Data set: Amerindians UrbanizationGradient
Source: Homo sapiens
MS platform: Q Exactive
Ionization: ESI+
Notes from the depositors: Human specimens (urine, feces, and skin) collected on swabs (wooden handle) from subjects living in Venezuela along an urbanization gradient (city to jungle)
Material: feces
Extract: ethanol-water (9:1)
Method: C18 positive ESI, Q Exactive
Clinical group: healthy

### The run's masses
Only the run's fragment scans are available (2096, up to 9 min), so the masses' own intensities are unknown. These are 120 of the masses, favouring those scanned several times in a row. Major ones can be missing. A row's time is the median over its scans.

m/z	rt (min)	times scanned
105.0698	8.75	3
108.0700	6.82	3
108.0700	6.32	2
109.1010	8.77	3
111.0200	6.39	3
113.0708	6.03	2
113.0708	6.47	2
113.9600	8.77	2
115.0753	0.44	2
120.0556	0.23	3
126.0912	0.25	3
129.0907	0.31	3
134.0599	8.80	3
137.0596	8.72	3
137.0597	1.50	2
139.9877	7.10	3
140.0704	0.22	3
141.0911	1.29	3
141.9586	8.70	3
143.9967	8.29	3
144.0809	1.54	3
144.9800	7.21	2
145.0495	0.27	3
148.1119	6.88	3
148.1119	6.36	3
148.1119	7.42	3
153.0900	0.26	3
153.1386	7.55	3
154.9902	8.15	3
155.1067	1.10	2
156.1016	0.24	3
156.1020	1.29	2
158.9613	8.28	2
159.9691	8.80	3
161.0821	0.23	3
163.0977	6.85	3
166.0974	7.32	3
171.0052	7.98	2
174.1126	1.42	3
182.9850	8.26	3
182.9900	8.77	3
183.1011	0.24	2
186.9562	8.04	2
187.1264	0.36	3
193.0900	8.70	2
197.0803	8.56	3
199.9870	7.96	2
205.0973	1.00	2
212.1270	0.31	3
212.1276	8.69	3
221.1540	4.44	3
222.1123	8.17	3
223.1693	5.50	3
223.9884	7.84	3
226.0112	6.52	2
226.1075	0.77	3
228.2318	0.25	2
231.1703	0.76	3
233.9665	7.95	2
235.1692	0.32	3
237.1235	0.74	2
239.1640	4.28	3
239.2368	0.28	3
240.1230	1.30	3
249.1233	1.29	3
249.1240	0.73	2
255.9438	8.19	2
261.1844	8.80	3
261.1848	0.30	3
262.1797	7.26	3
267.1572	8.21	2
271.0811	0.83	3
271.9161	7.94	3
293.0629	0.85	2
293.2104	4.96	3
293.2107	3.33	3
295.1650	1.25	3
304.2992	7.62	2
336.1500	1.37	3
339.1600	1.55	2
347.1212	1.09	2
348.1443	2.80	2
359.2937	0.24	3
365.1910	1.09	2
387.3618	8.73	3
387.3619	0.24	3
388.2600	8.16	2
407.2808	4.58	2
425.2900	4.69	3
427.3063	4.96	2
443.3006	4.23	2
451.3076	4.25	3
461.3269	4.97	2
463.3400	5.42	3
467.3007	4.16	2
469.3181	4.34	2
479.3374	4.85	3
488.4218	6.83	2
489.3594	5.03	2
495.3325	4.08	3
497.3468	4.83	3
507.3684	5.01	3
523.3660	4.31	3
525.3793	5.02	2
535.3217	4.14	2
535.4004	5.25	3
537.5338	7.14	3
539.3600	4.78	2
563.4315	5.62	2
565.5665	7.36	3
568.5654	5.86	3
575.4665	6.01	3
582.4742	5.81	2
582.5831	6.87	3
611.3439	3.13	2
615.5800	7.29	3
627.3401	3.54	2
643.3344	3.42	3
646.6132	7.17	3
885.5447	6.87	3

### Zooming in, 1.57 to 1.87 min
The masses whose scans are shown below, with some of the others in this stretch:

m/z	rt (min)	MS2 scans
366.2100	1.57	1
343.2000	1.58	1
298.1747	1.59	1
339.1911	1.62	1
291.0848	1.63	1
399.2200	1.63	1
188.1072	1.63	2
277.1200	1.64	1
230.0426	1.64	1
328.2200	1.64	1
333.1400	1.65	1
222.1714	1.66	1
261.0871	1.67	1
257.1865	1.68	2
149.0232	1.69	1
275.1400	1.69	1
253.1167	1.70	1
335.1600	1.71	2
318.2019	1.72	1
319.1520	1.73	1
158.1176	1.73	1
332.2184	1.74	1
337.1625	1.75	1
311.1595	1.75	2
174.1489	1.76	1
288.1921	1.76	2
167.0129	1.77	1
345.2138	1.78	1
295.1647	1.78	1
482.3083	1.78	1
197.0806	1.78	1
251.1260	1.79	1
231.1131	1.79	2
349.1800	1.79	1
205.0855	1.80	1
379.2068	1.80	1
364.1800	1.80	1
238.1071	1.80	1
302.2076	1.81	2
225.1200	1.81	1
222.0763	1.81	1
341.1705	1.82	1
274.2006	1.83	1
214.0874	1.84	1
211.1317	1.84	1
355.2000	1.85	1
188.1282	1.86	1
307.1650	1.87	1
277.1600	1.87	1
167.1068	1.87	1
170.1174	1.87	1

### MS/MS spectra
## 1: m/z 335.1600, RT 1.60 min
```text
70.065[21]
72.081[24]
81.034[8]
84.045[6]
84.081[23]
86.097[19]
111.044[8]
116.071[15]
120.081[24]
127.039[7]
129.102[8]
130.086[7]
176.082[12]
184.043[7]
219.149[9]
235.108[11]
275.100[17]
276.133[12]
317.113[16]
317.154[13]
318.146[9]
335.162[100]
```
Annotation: Tentative composition C17H23N2O5+. Confidence 0.64.
Assigned peaks:
- 70.065: C4H8N+
- 72.081: C4H10N+
- 81.034: C5H5O+
- 84.045: C4H6NO+
- 84.081: C5H10N+
- 86.097: C5H12N+
- 111.044: C6H7O2+
- 116.071: C5H10NO2+
- 120.081: C8H10N+
- 127.039: C6H7O3+
- 129.102: C6H13N2O+
- 130.086: C6H12NO2+
- 176.082: C11H12O2+•
- 219.149: C13H19N2O+
- 235.108: C12H15N2O3+
- 335.162: C17H23N2O5+ precursor

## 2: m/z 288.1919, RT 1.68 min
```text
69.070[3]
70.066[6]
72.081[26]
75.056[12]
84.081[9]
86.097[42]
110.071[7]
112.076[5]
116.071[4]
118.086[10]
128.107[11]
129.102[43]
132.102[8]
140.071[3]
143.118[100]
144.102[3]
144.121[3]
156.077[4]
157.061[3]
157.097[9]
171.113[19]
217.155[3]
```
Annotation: Ion C13H26N3O4+, likely [M+H]+ of C13H25N3O4; structure open. Confidence 0.97.
Assigned peaks:
- 70.066: C4H8N+
- 72.081: C4H10N+
- 75.056: C2H7N2O+
- 84.081: C5H10N+
- 86.097: C5H12N+
- 110.071: C5H8N3+
- 112.076: C6H10NO+
- 116.071: C5H10NO2+
- 118.086: C5H12NO2+
- 128.107: C7H14NO+
- 129.102: C6H13N2O+
- 132.102: C6H14NO2+
- 143.118: C7H15N2O+
- 156.077: C6H10N3O2+
- 157.097: C7H13N2O2+
- 171.113: C8H15N2O2+
Ranked candidates for C13H25N3O4 [M+H]+:
- 23% Gly-Ile-Val, CCC(C)C(NC(=O)CN)C(=O)NC(C(=O)O)C(C)C
- 7% Gly-Leu-Val, CC(C)CC(NC(=O)CN)C(=O)NC(C(=O)O)C(C)C
- 70% not listed

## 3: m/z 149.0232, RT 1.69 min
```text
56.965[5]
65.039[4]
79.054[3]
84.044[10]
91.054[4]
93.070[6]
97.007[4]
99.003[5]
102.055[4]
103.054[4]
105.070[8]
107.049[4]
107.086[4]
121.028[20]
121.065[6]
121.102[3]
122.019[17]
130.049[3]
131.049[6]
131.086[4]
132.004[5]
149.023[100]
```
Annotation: Composition C8H5O3+; not identified further.

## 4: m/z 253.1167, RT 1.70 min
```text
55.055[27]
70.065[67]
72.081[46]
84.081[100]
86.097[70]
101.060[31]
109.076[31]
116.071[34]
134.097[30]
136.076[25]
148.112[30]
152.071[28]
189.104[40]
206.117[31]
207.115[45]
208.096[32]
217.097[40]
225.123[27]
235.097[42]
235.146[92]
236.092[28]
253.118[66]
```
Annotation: Precursor loses NH3 to 236.092, CO to 225.123, 2 H2O to 217.097, CH3NO to 208.096. By mass alone: 148.112 C10H14N+, 134.097 C9H12N+, 116.071 C5H10NO2+, 109.076 C6H9N2+, 86.097 C5H12N+, 84.081 C5H10N+, 72.081 C4H10N+, 70.065 C4H8N+, 55.055 C4H7+. Commonly read as 86.097 (leucine or isoleucine immonium), 84.081 (lysine or pipecolate immonium), 70.065 (proline immonium), though other structures fit.

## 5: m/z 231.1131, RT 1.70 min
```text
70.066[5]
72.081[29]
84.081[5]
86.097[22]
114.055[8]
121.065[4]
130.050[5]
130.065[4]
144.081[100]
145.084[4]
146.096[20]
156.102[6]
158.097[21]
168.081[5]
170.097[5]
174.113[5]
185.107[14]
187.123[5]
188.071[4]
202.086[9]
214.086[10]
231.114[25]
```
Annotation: Tentatively Tetrahydroharman-3-carboxylic acid, CC1NC(C(=O)O)Cc2c1[nH]c1ccccc21 (C13H14N2O2, [M+H]+). Confidence 0.51. Likely class: Harmala alkaloids. A better scan would help confirm this.
Assigned peaks:
- 70.066: C4H8N+
- 72.081: C4H10N+
- 84.081: C5H10N+
- 114.055: C5H8NO2+
- 121.065: C8H9O+
- 144.081: C10H10N+
- 146.096: C10H12N+
- 158.097: C11H12N+
- 168.081: C12H10N+
- 170.097: C12H12N+
- 185.107: C12H13N2+
- 187.123: C12H15N2+
- 188.071: C11H10NO2+
- 202.086: C12H12NO2+
- 214.086: C13H12NO2+
- 231.114: C13H15N2O2+ precursor
Ranked candidates for C13H14N2O2 [M+H]+:
- 51% Tetrahydroharman-3-carboxylic acid, CC1NC(C(=O)O)Cc2c1[nH]c1ccccc21
- 7% CC1c2c([nH]c3ccccc23)CNC1C(=O)O
- 7% CC1NCC(C(=O)O)c2c1[nH]c1ccccc21
- 35% not listed

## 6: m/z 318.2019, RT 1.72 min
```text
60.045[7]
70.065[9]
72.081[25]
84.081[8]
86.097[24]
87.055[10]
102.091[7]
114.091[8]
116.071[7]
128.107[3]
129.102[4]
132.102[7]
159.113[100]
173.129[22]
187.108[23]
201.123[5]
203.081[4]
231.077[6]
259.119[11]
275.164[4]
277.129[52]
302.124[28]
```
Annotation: Ion C14H28N3O5+, likely [M+H]+ of C14H27N3O5; structure open. Confidence 0.96.
Assigned peaks:
- 60.045: C2H6NO+
- 70.065: C4H8N+
- 72.081: C4H10N+
- 84.081: C5H10N+
- 86.097: C5H12N+
- 87.055: C3H7N2O+
- 102.091: C5H12NO+
- 114.091: C6H12NO+
- 116.071: C5H10NO2+
- 132.102: C6H14NO2+
- 159.113: C7H15N2O2+
- 173.129: C8H17N2O2+
- 187.108: C8H15N2O3+
- 201.123: C9H17N2O3+
Ranked candidates for C14H27N3O5 [M+H]+:
- 6% Ser-Val-Leu, CC(C)CC(NC(=O)C(NC(=O)C(N)CO)C(C)C)C(=O)O
- 6% Ser-Val-Ile, CCC(C)C(NC(=O)C(NC(=O)C(N)CO)C(C)C)C(=O)O
- 88% not listed

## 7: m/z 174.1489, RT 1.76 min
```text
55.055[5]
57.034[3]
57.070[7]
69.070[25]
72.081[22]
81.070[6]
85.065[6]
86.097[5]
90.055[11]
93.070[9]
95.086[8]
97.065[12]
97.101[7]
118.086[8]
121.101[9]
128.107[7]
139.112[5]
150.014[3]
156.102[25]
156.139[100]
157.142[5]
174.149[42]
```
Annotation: Composition C9H20NO2+; not identified further. Confidence 1.00.
Assigned peaks:
- 55.055: C4H7+
- 57.070: C4H9+
- 69.070: C5H9+
- 72.081: C4H10N+
- 81.070: C6H9+
- 85.065: C5H9O+
- 86.097: C5H12N+
- 90.055: C3H8NO2+
- 93.070: C7H9+
- 95.086: C7H11+
- 97.065: C6H9O+
- 97.101: C7H13+
- 118.086: C5H12NO2+
- 128.107: C7H14NO+
- 139.112: C9H15O+
- 156.139: C9H18NO+
- 174.149: C9H20NO2+ precursor

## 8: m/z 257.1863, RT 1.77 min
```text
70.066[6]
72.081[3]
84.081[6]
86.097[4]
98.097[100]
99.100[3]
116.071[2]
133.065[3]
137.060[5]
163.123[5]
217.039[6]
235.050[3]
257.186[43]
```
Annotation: Ion C13H25N2O3+, likely [M+H]+ of C13H24N2O3; structure open. Confidence 0.95. Likely class: Carboxylic acids and derivatives.
Assigned peaks:
- 70.066: C4H8N+
- 84.081: C5H10N+
- 98.097: C6H12N+
- 137.060: C8H9O2+
- 163.123: C10H15N2+
- 257.186: C13H25N2O3+ precursor

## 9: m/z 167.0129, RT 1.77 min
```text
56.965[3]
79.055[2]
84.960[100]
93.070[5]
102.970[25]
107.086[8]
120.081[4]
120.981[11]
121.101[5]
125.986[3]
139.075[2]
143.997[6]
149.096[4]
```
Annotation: Likely inorganic or metal-containing ion. Confidence 0.80.

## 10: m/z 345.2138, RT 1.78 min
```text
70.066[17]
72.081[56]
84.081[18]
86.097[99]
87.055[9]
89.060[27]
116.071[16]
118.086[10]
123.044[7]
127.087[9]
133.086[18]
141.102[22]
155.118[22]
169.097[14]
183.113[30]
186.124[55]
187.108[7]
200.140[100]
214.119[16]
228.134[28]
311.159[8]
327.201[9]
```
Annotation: Ion C15H29N4O5+, likely [M+H]+ of C15H28N4O5; structure open. Confidence 0.98.
Assigned peaks:
- 70.066: C4H8N+
- 72.081: C4H10N+
- 84.081: C5H10N+
- 86.097: C5H12N+
- 87.055: C3H7N2O+
- 89.060: C4H9O2+
- 116.071: C5H10NO2+
- 118.086: C5H12NO2+
- 123.044: C7H7O2+
- 127.087: C6H11N2O+
- 133.086: C6H13O3+
- 141.102: C7H13N2O+
- 155.118: C8H15N2O+
- 169.097: C8H13N2O2+
- 183.113: C9H15N2O2+
- 186.124: C8H16N3O2+
- 187.108: C8H15N2O3+
- 200.140: C9H18N3O2+
- 214.119: C9H16N3O3+
- 228.134: C10H18N3O3+
- 327.201: C15H27N4O4+

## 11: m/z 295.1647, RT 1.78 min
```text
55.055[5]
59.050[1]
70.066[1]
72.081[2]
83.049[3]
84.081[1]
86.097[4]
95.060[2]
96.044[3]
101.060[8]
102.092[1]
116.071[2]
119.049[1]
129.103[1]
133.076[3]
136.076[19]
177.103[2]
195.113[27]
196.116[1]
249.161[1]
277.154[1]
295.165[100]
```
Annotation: Composition C15H23N2O4+; not identified further. Confidence 1.00.
Assigned peaks:
- 55.055: C4H7+
- 72.081: C4H10N+
- 83.049: C5H7O+
- 84.081: C5H10N+
- 86.097: C5H12N+
- 95.060: C5H7N2+
- 96.044: C5H6NO+
- 101.060: C5H9O2+
- 116.071: C5H10NO2+
- 133.076: C8H9N2+
- 136.076: C8H10NO+
- 177.103: C10H13N2O+
- 195.113: C10H15N2O2+
- 295.165: C15H23N2O4+ precursor

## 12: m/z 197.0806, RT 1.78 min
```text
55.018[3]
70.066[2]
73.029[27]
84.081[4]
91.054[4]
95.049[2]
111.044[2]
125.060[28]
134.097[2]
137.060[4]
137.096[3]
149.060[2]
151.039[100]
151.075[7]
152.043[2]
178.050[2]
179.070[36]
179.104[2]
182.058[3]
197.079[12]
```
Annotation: Tentatively beta-Hydroxypropiovanillone, COc1cc(C(=O)CCO)ccc1O (C10H12O4, [M+H]+). Confidence 0.56. Likely class: Organooxygen compounds.
Assigned peaks:
- 73.029: C3H5O2+
- 125.060: C7H9O2+
- 137.060: C8H9O2+
- 151.039: C8H7O3+
- 151.075: C9H11O2+
- 179.070: C10H11O3+
- 197.079: C10H13O4+ precursor
Ranked candidates for C10H12O4 [M+H]+:
- 56% beta-Hydroxypropiovanillone, COc1cc(C(=O)CCO)ccc1O
- 3% 3-hydroxy-1-(3-hydroxy-4-methoxyphenyl)propan-1-one, COc1ccc(C(=O)CCO)cc1O
- 41% not listed

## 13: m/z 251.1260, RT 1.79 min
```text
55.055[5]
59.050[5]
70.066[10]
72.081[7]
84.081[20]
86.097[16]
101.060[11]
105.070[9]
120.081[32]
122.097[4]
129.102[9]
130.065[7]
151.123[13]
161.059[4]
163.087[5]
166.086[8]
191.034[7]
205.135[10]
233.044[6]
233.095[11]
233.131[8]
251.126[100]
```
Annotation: By mass alone: 130.065 C9H8N+, 122.097 C8H12N+, 120.081 C8H10N+, 105.070 C8H9+, 86.097 C5H12N+, 84.081 C5H10N+, 72.081 C4H10N+, 70.066 C4H8N+, 59.050 C3H7O+, 55.055 C4H7+. Commonly read as 130.065 (indole methylene), 120.081 (phenylalanine immonium), 86.097 (leucine or isoleucine immonium), though other structures fit.

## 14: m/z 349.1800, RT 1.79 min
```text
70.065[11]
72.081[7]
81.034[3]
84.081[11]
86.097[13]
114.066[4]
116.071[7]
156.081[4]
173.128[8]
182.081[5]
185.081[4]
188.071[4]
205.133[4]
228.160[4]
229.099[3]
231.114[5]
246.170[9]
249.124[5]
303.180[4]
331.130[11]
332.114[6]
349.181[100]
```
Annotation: By mass alone: 156.081 C11H10N+, 116.071 C5H10NO2+, 86.097 C5H12N+, 84.081 C5H10N+, 72.081 C4H10N+, 70.065 C4H8N+. Commonly read as 86.097 (leucine or isoleucine immonium), 84.081 (lysine or pipecolate immonium), 70.065 (proline immonium), though other structures fit.

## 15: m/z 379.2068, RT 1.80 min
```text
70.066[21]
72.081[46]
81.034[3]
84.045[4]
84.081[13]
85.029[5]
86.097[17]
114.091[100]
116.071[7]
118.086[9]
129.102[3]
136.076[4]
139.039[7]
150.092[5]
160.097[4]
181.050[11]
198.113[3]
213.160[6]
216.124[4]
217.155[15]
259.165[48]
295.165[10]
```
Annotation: Ion C16H31N2O8+, likely [M+H]+ of C16H30N2O8; structure open. Confidence 0.96.
Assigned peaks:
- 70.066: C4H8N+
- 72.081: C4H10N+
- 84.081: C5H10N+
- 85.029: C4H5O2+
- 86.097: C5H12N+
- 114.091: C6H12NO+
- 116.071: C5H10NO2+
- 118.086: C5H12NO2+
- 136.076: C8H10NO+
- 139.039: C7H7O3+
- 150.092: C9H12NO+
- 160.097: C7H14NO3+
- 181.050: C9H9O4+
- 213.160: C11H21N2O2+
- 216.124: C10H18NO4+
- 217.155: C10H21N2O3+
- 259.165: C12H23N2O4+
- 295.165: C15H23N2O4+

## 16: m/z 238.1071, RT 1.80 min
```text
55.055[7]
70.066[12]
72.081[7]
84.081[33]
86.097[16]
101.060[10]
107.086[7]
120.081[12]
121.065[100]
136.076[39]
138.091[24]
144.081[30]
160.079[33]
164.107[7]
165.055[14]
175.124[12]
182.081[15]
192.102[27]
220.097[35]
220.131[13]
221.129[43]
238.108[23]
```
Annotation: Ion C12H16NO4+, likely [M+H]+ of C12H15NO4; structure open. Confidence 0.98.
Assigned peaks:
- 55.055: C4H7+
- 70.066: C4H8N+
- 72.081: C4H10N+
- 84.081: C5H10N+
- 86.097: C5H12N+
- 101.060: C5H9O2+
- 107.086: C8H11+
- 120.081: C8H10N+
- 121.065: C8H9O+
- 136.076: C8H10NO+
- 138.091: C8H12NO+
- 144.081: C10H10N+
- 164.107: C10H14NO+
- 165.055: C9H9O3+
- 182.081: C9H12NO3+
- 192.102: C11H14NO2+
- 220.097: C12H14NO3+
- 238.108: C12H16NO4+ precursor
Ranked candidates for C12H15NO4 [M+H]+:
- 8% 3-(4-hydroxyphenyl)-2-(propanoylamino)propanoic acid, CCC(=O)NC(Cc1ccc(O)cc1)C(=O)O
- 6% 4-[2-(4-hydroxyphenyl)ethylamino]-4-oxobutanoic acid, O=C(O)CCC(=O)NCCc1ccc(O)cc1
- 86% not listed

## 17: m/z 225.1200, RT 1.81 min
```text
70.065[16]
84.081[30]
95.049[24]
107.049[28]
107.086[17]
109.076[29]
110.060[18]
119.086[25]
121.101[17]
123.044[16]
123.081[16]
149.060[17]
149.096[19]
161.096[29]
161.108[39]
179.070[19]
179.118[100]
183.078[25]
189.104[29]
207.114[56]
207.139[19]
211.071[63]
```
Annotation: By mass alone: 84.081 C5H10N+, 70.065 C4H8N+. Commonly read as 84.081 (lysine or pipecolate immonium), 70.065 (proline immonium), though other structures fit.

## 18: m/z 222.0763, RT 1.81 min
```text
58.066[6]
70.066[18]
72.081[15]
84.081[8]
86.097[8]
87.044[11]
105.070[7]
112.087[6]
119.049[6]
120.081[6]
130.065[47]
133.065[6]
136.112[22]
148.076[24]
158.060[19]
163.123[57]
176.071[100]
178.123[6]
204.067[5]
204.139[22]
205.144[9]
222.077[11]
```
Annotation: Ion C11H12NO4+, likely [M+H]+ of C11H11NO4; structure open. Confidence 0.97.
Assigned peaks:
- 58.066: C3H8N+
- 70.066: C4H8N+
- 87.044: C4H7O2+
- 105.070: C8H9+
- 119.049: C8H7O+
- 120.081: C8H10N+
- 130.065: C9H8N+
- 133.065: C9H9O+
- 148.076: C9H10NO+
- 158.060: C10H8NO+
- 176.071: C10H10NO2+
- 204.067: C11H10NO3+
- 222.077: C11H12NO4+ precursor

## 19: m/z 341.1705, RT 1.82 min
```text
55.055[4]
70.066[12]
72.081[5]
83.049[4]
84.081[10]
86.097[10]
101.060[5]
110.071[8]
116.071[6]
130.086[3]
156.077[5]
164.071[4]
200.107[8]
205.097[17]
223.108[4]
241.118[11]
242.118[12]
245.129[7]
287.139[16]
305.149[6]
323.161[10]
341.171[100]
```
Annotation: Composition C16H25N2O6+; not identified further. Confidence 0.93.
Assigned peaks:
- 55.055: C4H7+
- 70.066: C4H8N+
- 72.081: C4H10N+
- 83.049: C5H7O+
- 84.081: C5H10N+
- 86.097: C5H12N+
- 101.060: C5H9O2+
- 116.071: C5H10NO2+
- 130.086: C6H12NO2+
- 164.071: C9H10NO2+
- 200.107: C13H14NO+
- 205.097: C11H13N2O2+
- 223.108: C11H15N2O3+
- 241.118: C11H17N2O4+
- 242.118: C15H16NO2+
- 245.129: C14H17N2O2+
- 287.139: C16H19N2O3+
- 305.149: C16H21N2O4+
- 323.161: C16H23N2O5+
- 341.171: C16H25N2O6+ precursor
Ranked candidates for C16H24N2O6 [M+H]+:
- 11% Miridesap, O=C(O)C1CCCN1C(=O)CCCCC(=O)N1CCCC1C(=O)O
- 89% not listed

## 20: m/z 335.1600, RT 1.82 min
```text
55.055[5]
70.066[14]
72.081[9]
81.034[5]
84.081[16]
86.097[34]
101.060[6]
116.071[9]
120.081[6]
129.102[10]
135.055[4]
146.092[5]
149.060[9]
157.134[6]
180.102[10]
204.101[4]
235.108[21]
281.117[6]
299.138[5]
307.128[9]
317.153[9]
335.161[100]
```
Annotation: Ion C17H23N2O5+, likely [M+H]+ of C17H22N2O5; structure open. A better scan would help confirm this. Confidence 0.76.
Assigned peaks:
- 55.055: C4H7+
- 70.066: C4H8N+
- 72.081: C4H10N+
- 81.034: C5H5O+
- 84.081: C5H10N+
- 86.097: C5H12N+
- 101.060: C5H9O2+
- 116.071: C5H10NO2+
- 120.081: C8H10N+
- 129.102: C6H13N2O+
- 135.055: C7H7N2O+
- 149.060: C9H9O2+
- 157.134: C8H17N2O+
- 180.102: C10H14NO2+
- 204.101: C12H14NO2+
- 235.108: C12H15N2O3+
- 299.138: C17H19N2O3+
- 307.128: C15H19N2O5+
- 335.161: C17H23N2O5+ precursor

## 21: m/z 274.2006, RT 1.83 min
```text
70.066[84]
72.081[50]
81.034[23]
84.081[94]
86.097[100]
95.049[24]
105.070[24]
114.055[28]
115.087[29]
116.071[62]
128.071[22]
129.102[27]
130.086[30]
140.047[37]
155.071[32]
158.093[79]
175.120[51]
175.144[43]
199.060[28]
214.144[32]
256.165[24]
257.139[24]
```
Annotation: Tentative composition C14H28NO4+. Confidence 0.65. Likely class: Carboxylic acids and derivatives.
Assigned peaks:
- 70.066: C4H8N+
- 72.081: C4H10N+
- 81.034: C5H5O+
- 84.081: C5H10N+
- 86.097: C5H12N+
- 95.049: C6H7O+
- 105.070: C8H9+
- 114.055: C5H8NO2+
- 116.071: C5H10NO2+
- 128.071: C6H10NO2+
- 130.086: C6H12NO2+
- 140.047: C7H8O3+•
- 214.144: C11H20NO3+

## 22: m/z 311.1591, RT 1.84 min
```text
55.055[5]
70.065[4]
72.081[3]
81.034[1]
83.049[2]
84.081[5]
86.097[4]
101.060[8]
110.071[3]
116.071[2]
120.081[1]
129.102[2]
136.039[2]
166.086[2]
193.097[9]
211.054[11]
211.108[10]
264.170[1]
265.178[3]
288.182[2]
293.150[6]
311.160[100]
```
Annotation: Ion C15H23N2O5+, likely [M+H]+ of C15H22N2O5; structure open. A better scan would help confirm this. Confidence 0.70.
Assigned peaks:
- 55.055: C4H7+
- 70.065: C4H8N+
- 72.081: C4H10N+
- 81.034: C5H5O+
- 83.049: C5H7O+
- 84.081: C5H10N+
- 86.097: C5H12N+
- 101.060: C5H9O2+
- 116.071: C5H10NO2+
- 120.081: C8H10N+
- 129.102: C6H13N2O+
- 136.039: C7H6NO2+
- 166.086: C9H12NO2+
- 193.097: C10H13N2O2+
- 211.108: C10H15N2O3+
- 293.150: C15H21N2O4+
- 311.160: C15H23N2O5+ precursor

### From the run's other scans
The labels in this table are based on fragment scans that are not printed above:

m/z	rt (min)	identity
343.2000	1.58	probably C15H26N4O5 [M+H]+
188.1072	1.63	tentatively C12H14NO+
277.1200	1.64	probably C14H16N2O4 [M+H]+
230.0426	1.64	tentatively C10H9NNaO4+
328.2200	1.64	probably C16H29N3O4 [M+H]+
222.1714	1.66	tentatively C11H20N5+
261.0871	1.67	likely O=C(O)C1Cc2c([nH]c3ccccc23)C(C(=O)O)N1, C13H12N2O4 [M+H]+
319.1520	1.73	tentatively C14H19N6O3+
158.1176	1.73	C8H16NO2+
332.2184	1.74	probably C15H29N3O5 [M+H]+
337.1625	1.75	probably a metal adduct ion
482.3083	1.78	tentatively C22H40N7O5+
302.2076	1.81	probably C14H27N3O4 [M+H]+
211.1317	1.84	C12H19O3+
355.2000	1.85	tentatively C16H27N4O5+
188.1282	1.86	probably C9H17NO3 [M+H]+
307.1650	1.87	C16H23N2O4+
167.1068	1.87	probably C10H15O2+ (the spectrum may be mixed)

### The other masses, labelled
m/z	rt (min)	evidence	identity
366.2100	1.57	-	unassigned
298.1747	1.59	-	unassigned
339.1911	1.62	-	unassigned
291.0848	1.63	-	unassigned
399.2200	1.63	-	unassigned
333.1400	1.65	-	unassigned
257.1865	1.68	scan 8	probably C13H24N2O3 [M+H]+
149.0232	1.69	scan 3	probably C8H5O3+
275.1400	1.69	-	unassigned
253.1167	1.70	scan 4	unassigned
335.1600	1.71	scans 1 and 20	probably C17H22N2O5 [M+H]+
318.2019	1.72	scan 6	probably C14H27N3O5 [M+H]+
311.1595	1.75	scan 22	probably C15H22N2O5 [M+H]+
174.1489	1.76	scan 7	C9H20NO2+
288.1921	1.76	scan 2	probably C13H25N3O4 [M+H]+
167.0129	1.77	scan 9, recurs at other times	probably an inorganic or metal-containing ion (perhaps background, or a peak's tail)
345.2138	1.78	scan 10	probably C15H28N4O5 [M+H]+
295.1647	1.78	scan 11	C15H23N2O4+
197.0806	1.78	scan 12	tentatively beta-Hydroxypropiovanillone, C10H12O4 [M+H]+
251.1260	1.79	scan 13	unassigned
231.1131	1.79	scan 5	tentatively Tetrahydroharman-3-carboxylic acid, C13H14N2O2 [M+H]+
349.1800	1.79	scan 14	unassigned
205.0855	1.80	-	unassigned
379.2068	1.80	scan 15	probably C16H30N2O8 [M+H]+
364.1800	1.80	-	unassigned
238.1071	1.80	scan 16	probably C12H15NO4 [M+H]+
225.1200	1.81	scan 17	unassigned
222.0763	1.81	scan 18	probably C11H11NO4 [M+H]+
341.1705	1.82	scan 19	C16H25N2O6+
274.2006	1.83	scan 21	tentatively C14H28NO4+
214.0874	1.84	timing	probably [M+H-NH3]+ of the molecule that gives 231.1131 (tentatively Tetrahydroharman-3-carboxylic acid)
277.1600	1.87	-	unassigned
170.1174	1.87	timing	probably [M+H-H2O]+ of the molecule that gives 188.1282 (C9H17NO3)

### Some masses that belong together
- At 1.79 min, 2 masses probably come from one molecule, tentatively Tetrahydroharman-3-carboxylic acid (C13H14N2O2): 231.1131 [M+H]+ and 214.0874 [M+H-NH3]+.
- At 1.86 min, 2 masses probably come from one molecule, C9H17NO3: 188.1282 [M+H]+ and 170.1174 [M+H-H2O]+.